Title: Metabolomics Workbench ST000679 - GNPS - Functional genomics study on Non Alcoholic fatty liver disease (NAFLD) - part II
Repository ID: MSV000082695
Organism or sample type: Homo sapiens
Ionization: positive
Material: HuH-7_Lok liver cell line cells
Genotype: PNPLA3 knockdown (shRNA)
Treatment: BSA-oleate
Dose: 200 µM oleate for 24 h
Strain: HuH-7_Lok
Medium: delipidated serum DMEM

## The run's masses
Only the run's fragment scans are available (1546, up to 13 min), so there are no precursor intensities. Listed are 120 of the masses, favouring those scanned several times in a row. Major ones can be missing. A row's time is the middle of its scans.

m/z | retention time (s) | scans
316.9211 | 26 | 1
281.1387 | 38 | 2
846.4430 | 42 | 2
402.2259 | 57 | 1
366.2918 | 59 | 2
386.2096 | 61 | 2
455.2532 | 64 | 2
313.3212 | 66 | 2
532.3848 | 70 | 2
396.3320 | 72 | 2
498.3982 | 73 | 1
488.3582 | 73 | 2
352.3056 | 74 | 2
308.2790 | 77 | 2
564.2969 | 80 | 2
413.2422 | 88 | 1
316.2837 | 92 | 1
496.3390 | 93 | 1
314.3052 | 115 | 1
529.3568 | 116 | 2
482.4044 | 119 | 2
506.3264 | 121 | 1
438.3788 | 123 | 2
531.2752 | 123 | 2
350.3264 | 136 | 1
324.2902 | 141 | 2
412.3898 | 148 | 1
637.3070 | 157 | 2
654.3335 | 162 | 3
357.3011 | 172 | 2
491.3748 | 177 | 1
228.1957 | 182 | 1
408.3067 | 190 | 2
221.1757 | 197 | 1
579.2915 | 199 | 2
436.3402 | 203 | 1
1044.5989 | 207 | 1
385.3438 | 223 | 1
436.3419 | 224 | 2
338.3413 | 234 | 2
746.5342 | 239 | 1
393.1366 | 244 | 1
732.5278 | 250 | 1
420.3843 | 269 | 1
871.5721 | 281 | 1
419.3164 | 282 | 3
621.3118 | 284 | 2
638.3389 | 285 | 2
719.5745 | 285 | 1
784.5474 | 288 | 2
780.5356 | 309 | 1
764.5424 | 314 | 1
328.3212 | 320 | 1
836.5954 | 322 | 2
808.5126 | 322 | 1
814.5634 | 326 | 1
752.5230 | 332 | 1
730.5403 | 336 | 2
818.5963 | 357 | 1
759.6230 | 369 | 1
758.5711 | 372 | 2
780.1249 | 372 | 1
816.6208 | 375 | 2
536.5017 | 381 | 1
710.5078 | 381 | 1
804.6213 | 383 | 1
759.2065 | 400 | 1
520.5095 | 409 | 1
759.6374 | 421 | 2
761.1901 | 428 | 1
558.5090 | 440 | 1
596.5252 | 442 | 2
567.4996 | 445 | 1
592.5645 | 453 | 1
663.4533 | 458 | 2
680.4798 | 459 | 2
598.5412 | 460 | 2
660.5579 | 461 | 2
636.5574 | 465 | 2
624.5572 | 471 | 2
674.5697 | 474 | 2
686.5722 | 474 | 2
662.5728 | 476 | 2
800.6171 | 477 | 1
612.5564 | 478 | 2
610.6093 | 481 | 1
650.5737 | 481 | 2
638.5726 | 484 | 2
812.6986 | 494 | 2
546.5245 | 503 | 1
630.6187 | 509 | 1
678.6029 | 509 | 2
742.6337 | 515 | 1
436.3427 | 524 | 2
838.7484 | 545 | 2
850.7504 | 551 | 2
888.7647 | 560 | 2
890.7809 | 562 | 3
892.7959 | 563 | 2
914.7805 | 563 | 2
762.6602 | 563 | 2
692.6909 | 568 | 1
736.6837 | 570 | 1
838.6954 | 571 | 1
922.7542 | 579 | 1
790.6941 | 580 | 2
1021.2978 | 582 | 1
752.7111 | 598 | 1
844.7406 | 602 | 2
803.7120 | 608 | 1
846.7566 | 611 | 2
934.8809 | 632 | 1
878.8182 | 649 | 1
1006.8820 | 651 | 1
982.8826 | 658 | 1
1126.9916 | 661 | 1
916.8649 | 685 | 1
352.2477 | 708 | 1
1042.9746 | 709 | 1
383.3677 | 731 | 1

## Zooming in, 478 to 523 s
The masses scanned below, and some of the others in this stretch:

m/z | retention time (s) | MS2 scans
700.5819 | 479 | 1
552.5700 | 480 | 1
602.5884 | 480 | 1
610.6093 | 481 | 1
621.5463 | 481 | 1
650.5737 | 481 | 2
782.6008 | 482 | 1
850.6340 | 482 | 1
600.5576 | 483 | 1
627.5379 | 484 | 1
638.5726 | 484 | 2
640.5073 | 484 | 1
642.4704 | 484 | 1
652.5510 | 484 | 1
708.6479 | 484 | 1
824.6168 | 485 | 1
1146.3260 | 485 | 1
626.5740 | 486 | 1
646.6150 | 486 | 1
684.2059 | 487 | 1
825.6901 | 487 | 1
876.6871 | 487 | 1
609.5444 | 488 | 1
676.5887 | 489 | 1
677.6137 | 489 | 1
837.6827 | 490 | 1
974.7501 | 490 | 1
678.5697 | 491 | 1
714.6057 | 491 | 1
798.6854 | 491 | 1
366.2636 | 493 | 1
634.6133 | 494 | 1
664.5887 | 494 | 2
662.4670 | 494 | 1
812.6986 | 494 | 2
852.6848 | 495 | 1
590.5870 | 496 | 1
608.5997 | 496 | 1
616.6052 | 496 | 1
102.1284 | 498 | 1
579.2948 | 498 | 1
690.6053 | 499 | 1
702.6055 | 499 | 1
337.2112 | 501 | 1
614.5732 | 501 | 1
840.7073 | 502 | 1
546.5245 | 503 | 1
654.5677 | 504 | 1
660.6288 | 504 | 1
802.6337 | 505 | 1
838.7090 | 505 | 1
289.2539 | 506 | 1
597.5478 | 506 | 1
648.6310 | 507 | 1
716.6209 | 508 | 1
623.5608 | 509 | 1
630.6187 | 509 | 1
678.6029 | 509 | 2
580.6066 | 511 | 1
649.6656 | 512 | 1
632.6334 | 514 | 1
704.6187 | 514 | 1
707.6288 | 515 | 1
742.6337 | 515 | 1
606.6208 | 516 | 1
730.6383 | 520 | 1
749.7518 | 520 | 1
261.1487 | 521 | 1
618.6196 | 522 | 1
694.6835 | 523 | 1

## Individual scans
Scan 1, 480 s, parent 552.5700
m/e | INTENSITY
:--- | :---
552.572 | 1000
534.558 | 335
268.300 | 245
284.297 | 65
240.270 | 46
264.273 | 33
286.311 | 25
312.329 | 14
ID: Ion C36H74NO2+, likely [M+H]+ of C36H73NO2; structure open.
Peak formulas, by exact mass: 268.300 C18H38N+ | 286.311 C18H40NO+ | 534.558 C36H72NO+ (loss of H2O) | 552.572 precursor

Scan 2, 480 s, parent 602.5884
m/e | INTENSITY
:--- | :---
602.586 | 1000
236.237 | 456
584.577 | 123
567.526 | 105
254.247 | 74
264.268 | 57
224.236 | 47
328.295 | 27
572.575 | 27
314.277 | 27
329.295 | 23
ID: Ion formula C40H76NO2+; adduct and structure open.
Peak formulas, by exact mass: 224.236 C15H30N+ | 236.237 C16H30N+ | 254.247 C16H32NO+ | 264.268 C18H34N+ | 572.575 C39H74NO+ (loss of CH2O) | 584.577 C40H74NO+ (loss of H2O) | 602.586 precursor

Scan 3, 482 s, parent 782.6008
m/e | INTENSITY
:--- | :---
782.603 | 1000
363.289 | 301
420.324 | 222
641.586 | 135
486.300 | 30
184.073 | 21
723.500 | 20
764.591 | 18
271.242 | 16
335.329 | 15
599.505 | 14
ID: Ion formula C45H85NO7P+; adduct and structure open. Class: Glycerophospholipids.
Peak formulas, by exact mass: 184.073 C5H15NO4P+ | 271.242 C20H31+ | 335.329 C23H43O+ | 363.289 C23H39O3+ | 486.300 C25H45NO6P+ | 641.586 C43H77O3+ | 764.591 C45H83NO6P+ (loss of H2O) | 782.603 precursor

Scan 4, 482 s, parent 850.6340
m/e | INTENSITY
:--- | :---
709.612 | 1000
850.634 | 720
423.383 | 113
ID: phosphatidylethanolamine; PE 44:5; C49H88NO8P; [M+H]+.
Peak formulas, by exact mass: 423.383 C27H51O3+ | 709.612 C47H81O4+ | 850.634 precursor

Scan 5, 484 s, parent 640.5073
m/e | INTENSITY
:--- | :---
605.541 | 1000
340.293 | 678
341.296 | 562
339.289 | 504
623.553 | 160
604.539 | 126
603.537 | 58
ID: Ion formula probably C38H71ClNO4+.
Peak formulas, by exact mass: 339.289 C21H39O3+ | 341.296 C22H42Cl+ | 605.541 C38H71NO4+•

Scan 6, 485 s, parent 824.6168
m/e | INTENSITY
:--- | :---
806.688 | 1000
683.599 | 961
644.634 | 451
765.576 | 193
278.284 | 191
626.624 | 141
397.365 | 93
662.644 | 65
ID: Fragments are those of a phosphatidylethanolamine. Mass fits PE 42:4, C47H86NO8P, as [M+H]+.
Peak formulas, by exact mass: 278.284 C19H36N+ | 397.365 C25H49O3+ | 626.624 C43H80NO+ | 644.634 C43H82NO2+ | 662.644 C43H84NO3+ | 683.599 C45H79O4+ | 765.576 C45H82O7P+ (loss of C2H5NO)

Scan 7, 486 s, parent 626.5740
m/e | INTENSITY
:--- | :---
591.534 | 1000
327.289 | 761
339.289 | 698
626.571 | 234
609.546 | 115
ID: Lipid: DG 17:0_18:1 (C38H72O5, [M+NH4]+).
Peak formulas, by exact mass: 327.289 C20H39O3+ | 339.289 C21H39O3+ | 591.534 C38H71O4+ (loss of H2O + NH3) | 609.546 C38H73O5+ (loss of NH3) | 626.571 precursor

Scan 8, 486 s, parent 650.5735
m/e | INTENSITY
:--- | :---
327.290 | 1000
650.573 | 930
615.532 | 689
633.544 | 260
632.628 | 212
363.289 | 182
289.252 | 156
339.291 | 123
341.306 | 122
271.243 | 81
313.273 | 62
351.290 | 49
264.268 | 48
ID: Fragments are those of a diacylglycerol. Mass fits DG 17:0_20:3, C40H72O5, as [M+NH4]+.
Peak formulas, by exact mass: 264.268 C18H34N+ | 271.243 C20H31+ | 289.252 C20H33O+ | 313.273 C19H37O3+ | 327.290 C20H39O3+ | 339.291 C21H39O3+ | 341.306 C21H41O3+ | 351.290 C22H39O3+ | 363.289 C23H39O3+ | 615.532 C40H71O4+ (loss of H2O + NH3) | 633.544 C40H73O5+ (loss of NH3) | 650.573 precursor

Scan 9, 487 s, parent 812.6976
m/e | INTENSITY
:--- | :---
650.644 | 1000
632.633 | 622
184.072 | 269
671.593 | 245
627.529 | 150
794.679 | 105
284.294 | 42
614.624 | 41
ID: Ion C48H94NO8+, likely [M+H]+ of C48H93NO8; structure open. Class: Sphingolipids.
Peak formulas, by exact mass: 284.294 C18H38NO+ | 614.624 C42H80NO+ | 632.633 C42H82NO2+ | 650.644 C42H84NO3+

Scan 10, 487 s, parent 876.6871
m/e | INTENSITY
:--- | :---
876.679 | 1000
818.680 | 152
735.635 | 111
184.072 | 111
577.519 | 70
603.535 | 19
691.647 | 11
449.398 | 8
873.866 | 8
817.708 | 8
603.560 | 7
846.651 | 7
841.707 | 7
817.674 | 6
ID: ether phosphatidylcholine; PC O-44:6; C52H94NO7P; [M+H]+.
Peak formulas, by exact mass: 184.072 C5H15NO4P+ | 449.398 C29H53O3+ | 577.519 C37H69O4+ | 603.535 C39H71O4+ | 818.680 C50H93NO5P+ (loss of C2H2O2) | 876.679 precursor

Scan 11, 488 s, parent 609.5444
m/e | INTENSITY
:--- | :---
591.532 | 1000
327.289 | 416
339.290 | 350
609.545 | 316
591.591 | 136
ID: Appears at about the same time as scan 7, and the two masses fit one molecule, C38H72O5, as [M+NH4]+ there and [M+H]+ here. The ion is then C38H73O5+.
Peak formulas, by exact mass: 327.289 C20H39O3+ | 339.290 C21H39O3+ | 591.532 C38H71O4+ (loss of H2O) | 609.545 precursor

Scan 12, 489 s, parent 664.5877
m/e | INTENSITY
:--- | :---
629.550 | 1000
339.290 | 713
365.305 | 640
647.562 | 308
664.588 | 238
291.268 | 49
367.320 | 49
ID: Fragments are those of a diacylglycerol. Mass fits DG 18:1_20:2, C41H74O5, as [M+NH4]+.
Peak formulas, by exact mass: 291.268 C20H35O+ | 339.290 C21H39O3+ | 365.305 C23H41O3+ | 367.320 C23H43O3+ | 629.550 C41H73O4+ (loss of H2O + NH3) | 647.562 C41H75O5+ (loss of NH3) | 664.588 precursor

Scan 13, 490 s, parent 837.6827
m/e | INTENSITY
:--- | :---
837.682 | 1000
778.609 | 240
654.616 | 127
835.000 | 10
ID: Lipid SM 42:1;O2 (C47H95N2O6P, [M+Na]+); chains and positions are not fixed.
Peak formulas, by exact mass: 778.609 C44H86NNaO6P+ (loss of C3H9N) | 837.682 precursor

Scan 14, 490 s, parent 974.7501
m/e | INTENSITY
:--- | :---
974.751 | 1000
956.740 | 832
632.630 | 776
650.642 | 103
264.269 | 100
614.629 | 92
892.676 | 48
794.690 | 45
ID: Ion C54H104NO13+, likely [M+H]+ of C54H103NO13; structure open. Class: Sphingolipids.
Peak formulas, by exact mass: 264.269 C18H34N+ | 632.630 C42H82NO2+ | 650.642 C42H84NO3+ | 794.690 C48H92NO7+ | 892.676 C48H94NO13+ (loss of C6H10) | 956.740 C54H102NO12+ (loss of H2O) | 974.751 precursor

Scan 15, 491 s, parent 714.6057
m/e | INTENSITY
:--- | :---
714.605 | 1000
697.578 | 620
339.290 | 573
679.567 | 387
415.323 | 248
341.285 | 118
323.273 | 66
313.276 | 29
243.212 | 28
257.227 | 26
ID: diacylglycerol; DG 18:1_24:5; C45H76O5; [M+NH4]+.
Peak formulas, by exact mass: 243.212 C18H27+ | 257.227 C19H29+ | 323.273 C24H35+ | 339.290 C21H39O3+ | 341.285 C24H37O+ | 415.323 C27H43O3+ | 679.567 C45H75O4+ (loss of H2O + NH3) | 697.578 C45H77O5+ (loss of NH3) | 714.605 precursor

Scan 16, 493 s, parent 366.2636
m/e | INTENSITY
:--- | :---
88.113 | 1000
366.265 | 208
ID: Ion formula probably C21H36NO4+. This scan alone may not settle the call.

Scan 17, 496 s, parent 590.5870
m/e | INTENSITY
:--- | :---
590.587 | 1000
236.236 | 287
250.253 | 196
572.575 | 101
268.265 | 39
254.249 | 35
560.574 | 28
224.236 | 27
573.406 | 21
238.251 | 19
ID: Ion formula C39H76NO2+; adduct and structure open. Class: Sphingolipids.
Peak formulas, by exact mass: 224.236 C15H30N+ | 236.236 C16H30N+ | 238.251 C16H32N+ | 250.253 C17H32N+ | 254.249 C16H32NO+ | 268.265 C17H34NO+ | 560.574 C38H74NO+ (loss of CH2O) | 572.575 C39H74NO+ (loss of H2O) | 590.587 precursor

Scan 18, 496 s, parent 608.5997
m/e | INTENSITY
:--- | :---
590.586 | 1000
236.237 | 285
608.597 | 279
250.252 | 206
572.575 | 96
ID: Tentatively the lipid Cer 39:1;O2 (C39H77NO3, [M+H]+).
Peak formulas, by exact mass: 236.237 C16H30N+ | 250.252 C17H32N+ | 572.575 C39H74NO+ (loss of 2 H2O) | 590.586 C39H76NO2+ (loss of H2O) | 608.597 precursor

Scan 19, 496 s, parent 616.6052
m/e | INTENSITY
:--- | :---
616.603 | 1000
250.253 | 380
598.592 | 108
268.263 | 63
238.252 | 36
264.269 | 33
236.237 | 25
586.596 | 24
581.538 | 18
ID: Ion formula C41H78NO2+; adduct and structure open. Class: Sphingolipids.
Peak formulas, by exact mass: 236.237 C16H30N+ | 238.252 C16H32N+ | 250.253 C17H32N+ | 264.269 C18H34N+ | 268.263 C17H34NO+ | 598.592 C41H76NO+ (loss of H2O) | 616.603 precursor

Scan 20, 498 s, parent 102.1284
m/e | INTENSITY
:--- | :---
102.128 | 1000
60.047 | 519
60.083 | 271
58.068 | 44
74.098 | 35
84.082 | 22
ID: Ion formula probably C6H16N+.

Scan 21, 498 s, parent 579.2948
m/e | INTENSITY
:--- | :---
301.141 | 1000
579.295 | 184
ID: Ion formula probably C32H44NaO8+. This scan alone may not settle the call.
Peak formulas, by exact mass: 301.141 C16H22NaO4+ | 579.295 precursor

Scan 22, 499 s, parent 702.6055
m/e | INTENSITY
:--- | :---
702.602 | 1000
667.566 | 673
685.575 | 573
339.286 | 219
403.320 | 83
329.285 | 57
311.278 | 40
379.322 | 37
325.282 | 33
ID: Lipid: DG 18:1_23:4 (C44H76O5, [M+NH4]+).
Peak formulas, by exact mass: 329.285 C23H37O+ | 379.322 C24H43O3+ | 403.320 C26H43O3+ | 667.566 C44H75O4+ (loss of H2O + NH3) | 685.575 C44H77O5+ (loss of NH3) | 702.602 precursor

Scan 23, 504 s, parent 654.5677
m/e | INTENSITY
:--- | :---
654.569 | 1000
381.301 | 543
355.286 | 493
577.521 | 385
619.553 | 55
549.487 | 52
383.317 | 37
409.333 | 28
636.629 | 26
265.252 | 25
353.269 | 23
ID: Ion C39H76NO6+, likely [M+NH4]+ of C39H72O6; structure open. Class: Glycerolipids.
Peak formulas, by exact mass: 265.252 C18H33O+ | 353.269 C21H37O4+ | 355.286 C21H39O4+ | 381.301 C23H41O4+ | 383.317 C23H43O4+ | 409.333 C25H45O4+ | 549.487 C35H65O4+ | 577.521 C37H69O4+ (loss of C2H7NO2) | 619.553 C39H73NO4+• | 654.569 precursor

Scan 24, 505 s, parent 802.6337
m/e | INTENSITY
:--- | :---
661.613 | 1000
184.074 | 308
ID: Ion formula C45H89NO8P+; adduct and structure open. Class: Glycerophospholipids.
Peak formulas, by exact mass: 184.074 C5H15NO4P+ | 661.613 C43H81O4+

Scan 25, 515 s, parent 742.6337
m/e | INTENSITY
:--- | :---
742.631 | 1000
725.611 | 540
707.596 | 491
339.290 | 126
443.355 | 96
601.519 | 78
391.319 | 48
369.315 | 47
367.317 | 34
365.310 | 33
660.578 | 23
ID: diacylglycerol; DG 44:6; C47H80O5; [M+NH4]+.
Peak formulas, by exact mass: 339.290 C21H39O3+ | 369.315 C26H41O+ | 391.319 C25H43O3+ | 601.519 C39H69O4+ | 707.596 C47H79O4+ (loss of H2O + NH3) | 725.611 C47H81O5+ (loss of NH3) | 742.631 precursor

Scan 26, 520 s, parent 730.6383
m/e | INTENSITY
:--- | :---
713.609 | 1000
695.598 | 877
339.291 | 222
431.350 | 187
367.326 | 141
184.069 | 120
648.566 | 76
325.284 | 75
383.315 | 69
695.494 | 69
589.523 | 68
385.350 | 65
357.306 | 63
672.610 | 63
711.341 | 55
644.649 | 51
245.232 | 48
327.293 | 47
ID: Level 4: C46H84NO5+.
Peak formulas, by exact mass: 339.291 C24H37N+• | 383.315 C23H43O4+ | 431.350 C28H47O3+ | 695.598 C46H79O4+ (loss of H2O + NH3) | 713.609 C46H81O5+ (loss of NH3)

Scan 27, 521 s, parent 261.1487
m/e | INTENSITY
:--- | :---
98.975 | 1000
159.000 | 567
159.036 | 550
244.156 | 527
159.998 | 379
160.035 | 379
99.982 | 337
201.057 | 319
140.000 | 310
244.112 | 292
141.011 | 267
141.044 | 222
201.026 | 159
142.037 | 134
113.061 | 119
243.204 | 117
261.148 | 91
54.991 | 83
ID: Fragments with one fitting formula: 113.061 C6H9O2+.

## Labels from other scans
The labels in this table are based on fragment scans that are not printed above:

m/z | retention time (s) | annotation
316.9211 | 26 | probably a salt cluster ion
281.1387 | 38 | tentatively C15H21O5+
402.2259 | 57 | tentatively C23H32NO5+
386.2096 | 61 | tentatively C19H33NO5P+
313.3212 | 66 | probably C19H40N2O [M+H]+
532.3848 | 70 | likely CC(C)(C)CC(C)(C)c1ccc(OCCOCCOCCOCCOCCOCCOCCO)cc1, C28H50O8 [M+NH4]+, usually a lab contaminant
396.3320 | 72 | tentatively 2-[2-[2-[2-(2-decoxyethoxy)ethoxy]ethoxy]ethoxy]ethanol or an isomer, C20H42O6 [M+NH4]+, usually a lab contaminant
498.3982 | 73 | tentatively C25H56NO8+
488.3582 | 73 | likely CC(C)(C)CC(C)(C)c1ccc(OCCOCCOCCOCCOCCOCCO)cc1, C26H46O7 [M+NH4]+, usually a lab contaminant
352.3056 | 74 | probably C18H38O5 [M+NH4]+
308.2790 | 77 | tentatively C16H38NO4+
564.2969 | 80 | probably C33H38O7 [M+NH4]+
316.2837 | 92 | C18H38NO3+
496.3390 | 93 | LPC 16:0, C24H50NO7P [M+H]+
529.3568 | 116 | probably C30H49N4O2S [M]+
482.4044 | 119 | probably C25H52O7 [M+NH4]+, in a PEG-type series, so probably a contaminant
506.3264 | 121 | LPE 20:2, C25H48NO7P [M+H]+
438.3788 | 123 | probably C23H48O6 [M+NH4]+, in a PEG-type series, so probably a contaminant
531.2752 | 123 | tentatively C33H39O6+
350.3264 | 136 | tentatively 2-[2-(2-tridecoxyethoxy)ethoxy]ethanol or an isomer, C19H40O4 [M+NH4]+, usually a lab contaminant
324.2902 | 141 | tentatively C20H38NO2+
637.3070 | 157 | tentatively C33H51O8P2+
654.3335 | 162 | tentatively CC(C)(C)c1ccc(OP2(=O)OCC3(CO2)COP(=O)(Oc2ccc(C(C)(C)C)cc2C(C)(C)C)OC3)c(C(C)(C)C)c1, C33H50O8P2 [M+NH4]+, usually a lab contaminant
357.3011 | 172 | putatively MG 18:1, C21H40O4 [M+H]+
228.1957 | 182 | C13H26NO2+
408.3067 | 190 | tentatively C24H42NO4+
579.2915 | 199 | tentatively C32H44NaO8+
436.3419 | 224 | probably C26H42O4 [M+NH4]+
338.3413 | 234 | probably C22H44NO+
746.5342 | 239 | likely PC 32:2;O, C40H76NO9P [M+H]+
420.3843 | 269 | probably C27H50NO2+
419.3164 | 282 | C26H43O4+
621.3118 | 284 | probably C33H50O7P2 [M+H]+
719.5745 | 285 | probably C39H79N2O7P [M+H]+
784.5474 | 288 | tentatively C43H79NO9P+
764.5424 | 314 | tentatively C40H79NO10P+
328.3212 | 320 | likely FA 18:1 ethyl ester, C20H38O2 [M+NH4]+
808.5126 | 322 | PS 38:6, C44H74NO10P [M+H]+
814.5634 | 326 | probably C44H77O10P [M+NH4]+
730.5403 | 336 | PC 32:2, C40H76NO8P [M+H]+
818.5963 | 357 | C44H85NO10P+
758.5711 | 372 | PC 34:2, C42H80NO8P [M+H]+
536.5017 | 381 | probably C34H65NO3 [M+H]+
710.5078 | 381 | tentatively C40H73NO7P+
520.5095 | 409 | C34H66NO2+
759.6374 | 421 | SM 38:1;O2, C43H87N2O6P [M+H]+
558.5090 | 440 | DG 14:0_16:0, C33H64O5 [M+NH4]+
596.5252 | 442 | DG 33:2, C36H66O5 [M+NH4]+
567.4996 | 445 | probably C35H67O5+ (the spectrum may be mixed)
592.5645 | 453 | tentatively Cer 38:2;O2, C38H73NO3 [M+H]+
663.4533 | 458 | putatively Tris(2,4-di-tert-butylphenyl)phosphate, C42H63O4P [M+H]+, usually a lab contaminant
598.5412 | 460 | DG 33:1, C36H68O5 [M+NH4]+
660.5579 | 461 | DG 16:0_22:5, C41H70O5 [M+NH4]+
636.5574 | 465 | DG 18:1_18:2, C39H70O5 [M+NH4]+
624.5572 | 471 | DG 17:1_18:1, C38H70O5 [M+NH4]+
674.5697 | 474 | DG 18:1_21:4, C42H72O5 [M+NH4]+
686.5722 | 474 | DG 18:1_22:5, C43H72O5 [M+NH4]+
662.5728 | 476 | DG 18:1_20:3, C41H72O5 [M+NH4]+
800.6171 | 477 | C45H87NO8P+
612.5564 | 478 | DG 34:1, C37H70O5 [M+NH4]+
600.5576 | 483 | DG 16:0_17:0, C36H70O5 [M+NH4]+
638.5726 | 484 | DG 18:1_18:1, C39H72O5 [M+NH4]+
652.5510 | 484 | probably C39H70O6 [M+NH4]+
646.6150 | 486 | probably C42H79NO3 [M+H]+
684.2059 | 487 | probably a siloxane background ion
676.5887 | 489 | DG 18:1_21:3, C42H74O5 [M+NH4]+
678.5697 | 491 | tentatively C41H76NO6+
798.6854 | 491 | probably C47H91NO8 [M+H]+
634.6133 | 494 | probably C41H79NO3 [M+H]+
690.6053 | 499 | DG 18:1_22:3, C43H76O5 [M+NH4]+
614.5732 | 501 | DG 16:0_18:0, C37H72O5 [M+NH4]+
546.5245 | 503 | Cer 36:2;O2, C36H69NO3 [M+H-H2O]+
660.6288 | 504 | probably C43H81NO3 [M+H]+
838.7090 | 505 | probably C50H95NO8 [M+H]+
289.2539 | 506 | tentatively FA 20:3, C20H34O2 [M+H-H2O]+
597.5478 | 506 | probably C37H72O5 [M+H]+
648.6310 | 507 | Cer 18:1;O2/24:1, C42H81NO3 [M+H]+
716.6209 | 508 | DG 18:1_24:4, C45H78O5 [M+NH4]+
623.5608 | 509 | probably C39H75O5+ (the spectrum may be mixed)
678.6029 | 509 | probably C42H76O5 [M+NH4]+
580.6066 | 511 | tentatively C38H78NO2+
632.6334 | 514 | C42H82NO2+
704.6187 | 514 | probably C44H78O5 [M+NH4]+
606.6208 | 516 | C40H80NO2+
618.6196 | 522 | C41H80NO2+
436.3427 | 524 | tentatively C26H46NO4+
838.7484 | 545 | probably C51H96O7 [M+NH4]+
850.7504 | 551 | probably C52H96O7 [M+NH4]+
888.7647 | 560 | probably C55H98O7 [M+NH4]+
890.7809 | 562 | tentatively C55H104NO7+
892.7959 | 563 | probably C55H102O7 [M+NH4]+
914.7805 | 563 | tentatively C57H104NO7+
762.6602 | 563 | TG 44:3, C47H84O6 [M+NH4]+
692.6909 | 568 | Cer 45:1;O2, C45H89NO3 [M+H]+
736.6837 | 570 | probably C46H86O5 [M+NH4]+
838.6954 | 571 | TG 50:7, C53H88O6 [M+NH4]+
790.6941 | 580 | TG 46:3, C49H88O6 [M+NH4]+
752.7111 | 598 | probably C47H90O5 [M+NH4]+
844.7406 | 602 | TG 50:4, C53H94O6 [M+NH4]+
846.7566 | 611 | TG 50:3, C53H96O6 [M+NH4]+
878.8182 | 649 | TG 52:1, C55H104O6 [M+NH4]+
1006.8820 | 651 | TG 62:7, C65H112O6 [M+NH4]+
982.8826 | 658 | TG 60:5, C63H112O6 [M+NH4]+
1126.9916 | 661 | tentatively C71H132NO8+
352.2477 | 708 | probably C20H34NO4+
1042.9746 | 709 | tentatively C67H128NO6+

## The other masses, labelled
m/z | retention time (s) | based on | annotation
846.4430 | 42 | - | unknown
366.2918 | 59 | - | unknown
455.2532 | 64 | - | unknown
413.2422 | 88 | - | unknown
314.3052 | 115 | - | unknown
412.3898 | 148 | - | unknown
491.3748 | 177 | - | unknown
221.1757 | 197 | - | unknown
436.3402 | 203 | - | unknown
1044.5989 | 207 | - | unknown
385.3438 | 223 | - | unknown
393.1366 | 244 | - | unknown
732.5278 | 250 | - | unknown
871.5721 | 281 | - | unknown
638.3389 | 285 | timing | probably [M+NH4]+ of the molecule that gives 621.3118 (C33H50O7P2)
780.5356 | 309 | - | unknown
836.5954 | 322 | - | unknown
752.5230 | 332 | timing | probably [M+Na]+ of the molecule that gives 730.5403 (PC 32:2)
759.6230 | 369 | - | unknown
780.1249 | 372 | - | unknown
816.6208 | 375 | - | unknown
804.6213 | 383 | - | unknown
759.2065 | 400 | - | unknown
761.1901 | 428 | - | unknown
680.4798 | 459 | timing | probably [M+NH4]+ of the molecule that gives 663.4533 (putatively Tris(2,4-di-tert-butylphenyl)phosphate), usually a lab contaminant
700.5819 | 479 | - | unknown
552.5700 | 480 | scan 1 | probably C36H73NO2 [M+H]+
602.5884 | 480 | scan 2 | C40H76NO2+
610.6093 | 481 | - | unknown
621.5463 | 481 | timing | probably [M+H]+ of the molecule that gives 638.5726 (DG 18:1_18:1)
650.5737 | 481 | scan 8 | DG 17:0_20:3, C40H72O5 [M+NH4]+
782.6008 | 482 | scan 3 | C45H85NO7P+
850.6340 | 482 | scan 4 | PE 44:5, C49H88NO8P [M+H]+
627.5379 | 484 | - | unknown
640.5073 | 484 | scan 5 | tentatively C38H71ClNO4+
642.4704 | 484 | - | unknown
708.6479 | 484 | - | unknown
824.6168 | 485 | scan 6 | PE 42:4, C47H86NO8P [M+H]+
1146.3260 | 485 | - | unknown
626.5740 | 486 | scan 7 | DG 17:0_18:1, C38H72O5 [M+NH4]+
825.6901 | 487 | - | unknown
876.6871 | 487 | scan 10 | PC O-44:6, C52H94NO7P [M+H]+
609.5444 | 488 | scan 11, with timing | probably [M+H]+ of the molecule that gives 626.5740 (DG 17:0_18:1)
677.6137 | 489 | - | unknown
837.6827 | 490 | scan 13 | SM 42:1;O2, C47H95N2O6P [M+Na]+
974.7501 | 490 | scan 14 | probably C54H103NO13 [M+H]+
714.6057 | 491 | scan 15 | DG 18:1_24:5, C45H76O5 [M+NH4]+
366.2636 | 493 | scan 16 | tentatively C21H36NO4+
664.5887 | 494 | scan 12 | DG 18:1_20:2, C41H74O5 [M+NH4]+
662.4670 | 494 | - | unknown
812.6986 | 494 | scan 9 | probably C48H93NO8 [M+H]+
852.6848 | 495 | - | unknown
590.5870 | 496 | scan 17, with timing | probably [M+H-H2O]+ of the molecule that gives 608.5997 (tentatively Cer 39:1;O2)
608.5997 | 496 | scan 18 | tentatively Cer 39:1;O2, C39H77NO3 [M+H]+
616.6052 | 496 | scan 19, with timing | probably [M+H-H2O]+ of the molecule that gives 634.6133 (C41H79NO3)
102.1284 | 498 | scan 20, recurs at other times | tentatively C6H16N+ (perhaps background, or a peak's tail)
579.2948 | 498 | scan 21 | tentatively C32H44NaO8+
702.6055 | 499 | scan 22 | DG 18:1_23:4, C44H76O5 [M+NH4]+
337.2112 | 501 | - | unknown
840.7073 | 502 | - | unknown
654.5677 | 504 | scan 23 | probably C39H72O6 [M+NH4]+
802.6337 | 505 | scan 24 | C45H89NO8P+
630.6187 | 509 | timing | probably [M+H-H2O]+ of the molecule that gives 648.6310 (Cer 18:1;O2/24:1)
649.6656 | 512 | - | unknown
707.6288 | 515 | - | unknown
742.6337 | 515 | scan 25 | DG 44:6, C47H80O5 [M+NH4]+
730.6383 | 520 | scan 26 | C46H84NO5+
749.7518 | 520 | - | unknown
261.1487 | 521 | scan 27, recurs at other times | unknown (perhaps background, or a peak's tail)
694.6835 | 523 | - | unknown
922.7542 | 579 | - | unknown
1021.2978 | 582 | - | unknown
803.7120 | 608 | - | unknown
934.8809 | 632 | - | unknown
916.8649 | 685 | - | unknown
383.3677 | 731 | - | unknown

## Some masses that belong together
- At 284 s, 2 masses probably come from one molecule, C33H50O7P2: 621.3118 [M+H]+ and 638.3389 [M+NH4]+.
- At 336 s, 2 masses probably come from one molecule, PC 32:2 (C40H76NO8P): 730.5403 [M+H]+ and 752.5230 [M+Na]+.
- At 458 s, 2 masses probably come from one molecule, putatively Tris(2,4-di-tert-butylphenyl)phosphate (C42H63O4P), usually a lab contaminant: 663.4533 [M+H]+ and 680.4798 [M+NH4]+.
- At 484 s, 2 masses probably come from one molecule, DG 18:1_18:1 (C39H72O5): 638.5726 [M+NH4]+ and 621.5463 [M+H]+.
- At 486 s, 2 masses probably come from one molecule, DG 17:0_18:1 (C38H72O5): 626.5740 [M+NH4]+ and 609.5444 [M+H]+.
- At 494 s, 2 masses probably come from one molecule, C41H79NO3: 634.6133 [M+H]+ and 616.6052 [M+H-H2O]+.
- At 496 s, 2 masses probably come from one molecule, tentatively Cer 39:1;O2 (C39H77NO3): 608.5997 [M+H]+ and 590.5870 [M+H-H2O]+.
- At 507 s, 2 masses probably come from one molecule, Cer 18:1;O2/24:1 (C42H81NO3): 648.6310 [M+H]+ and 630.6187 [M+H-H2O]+.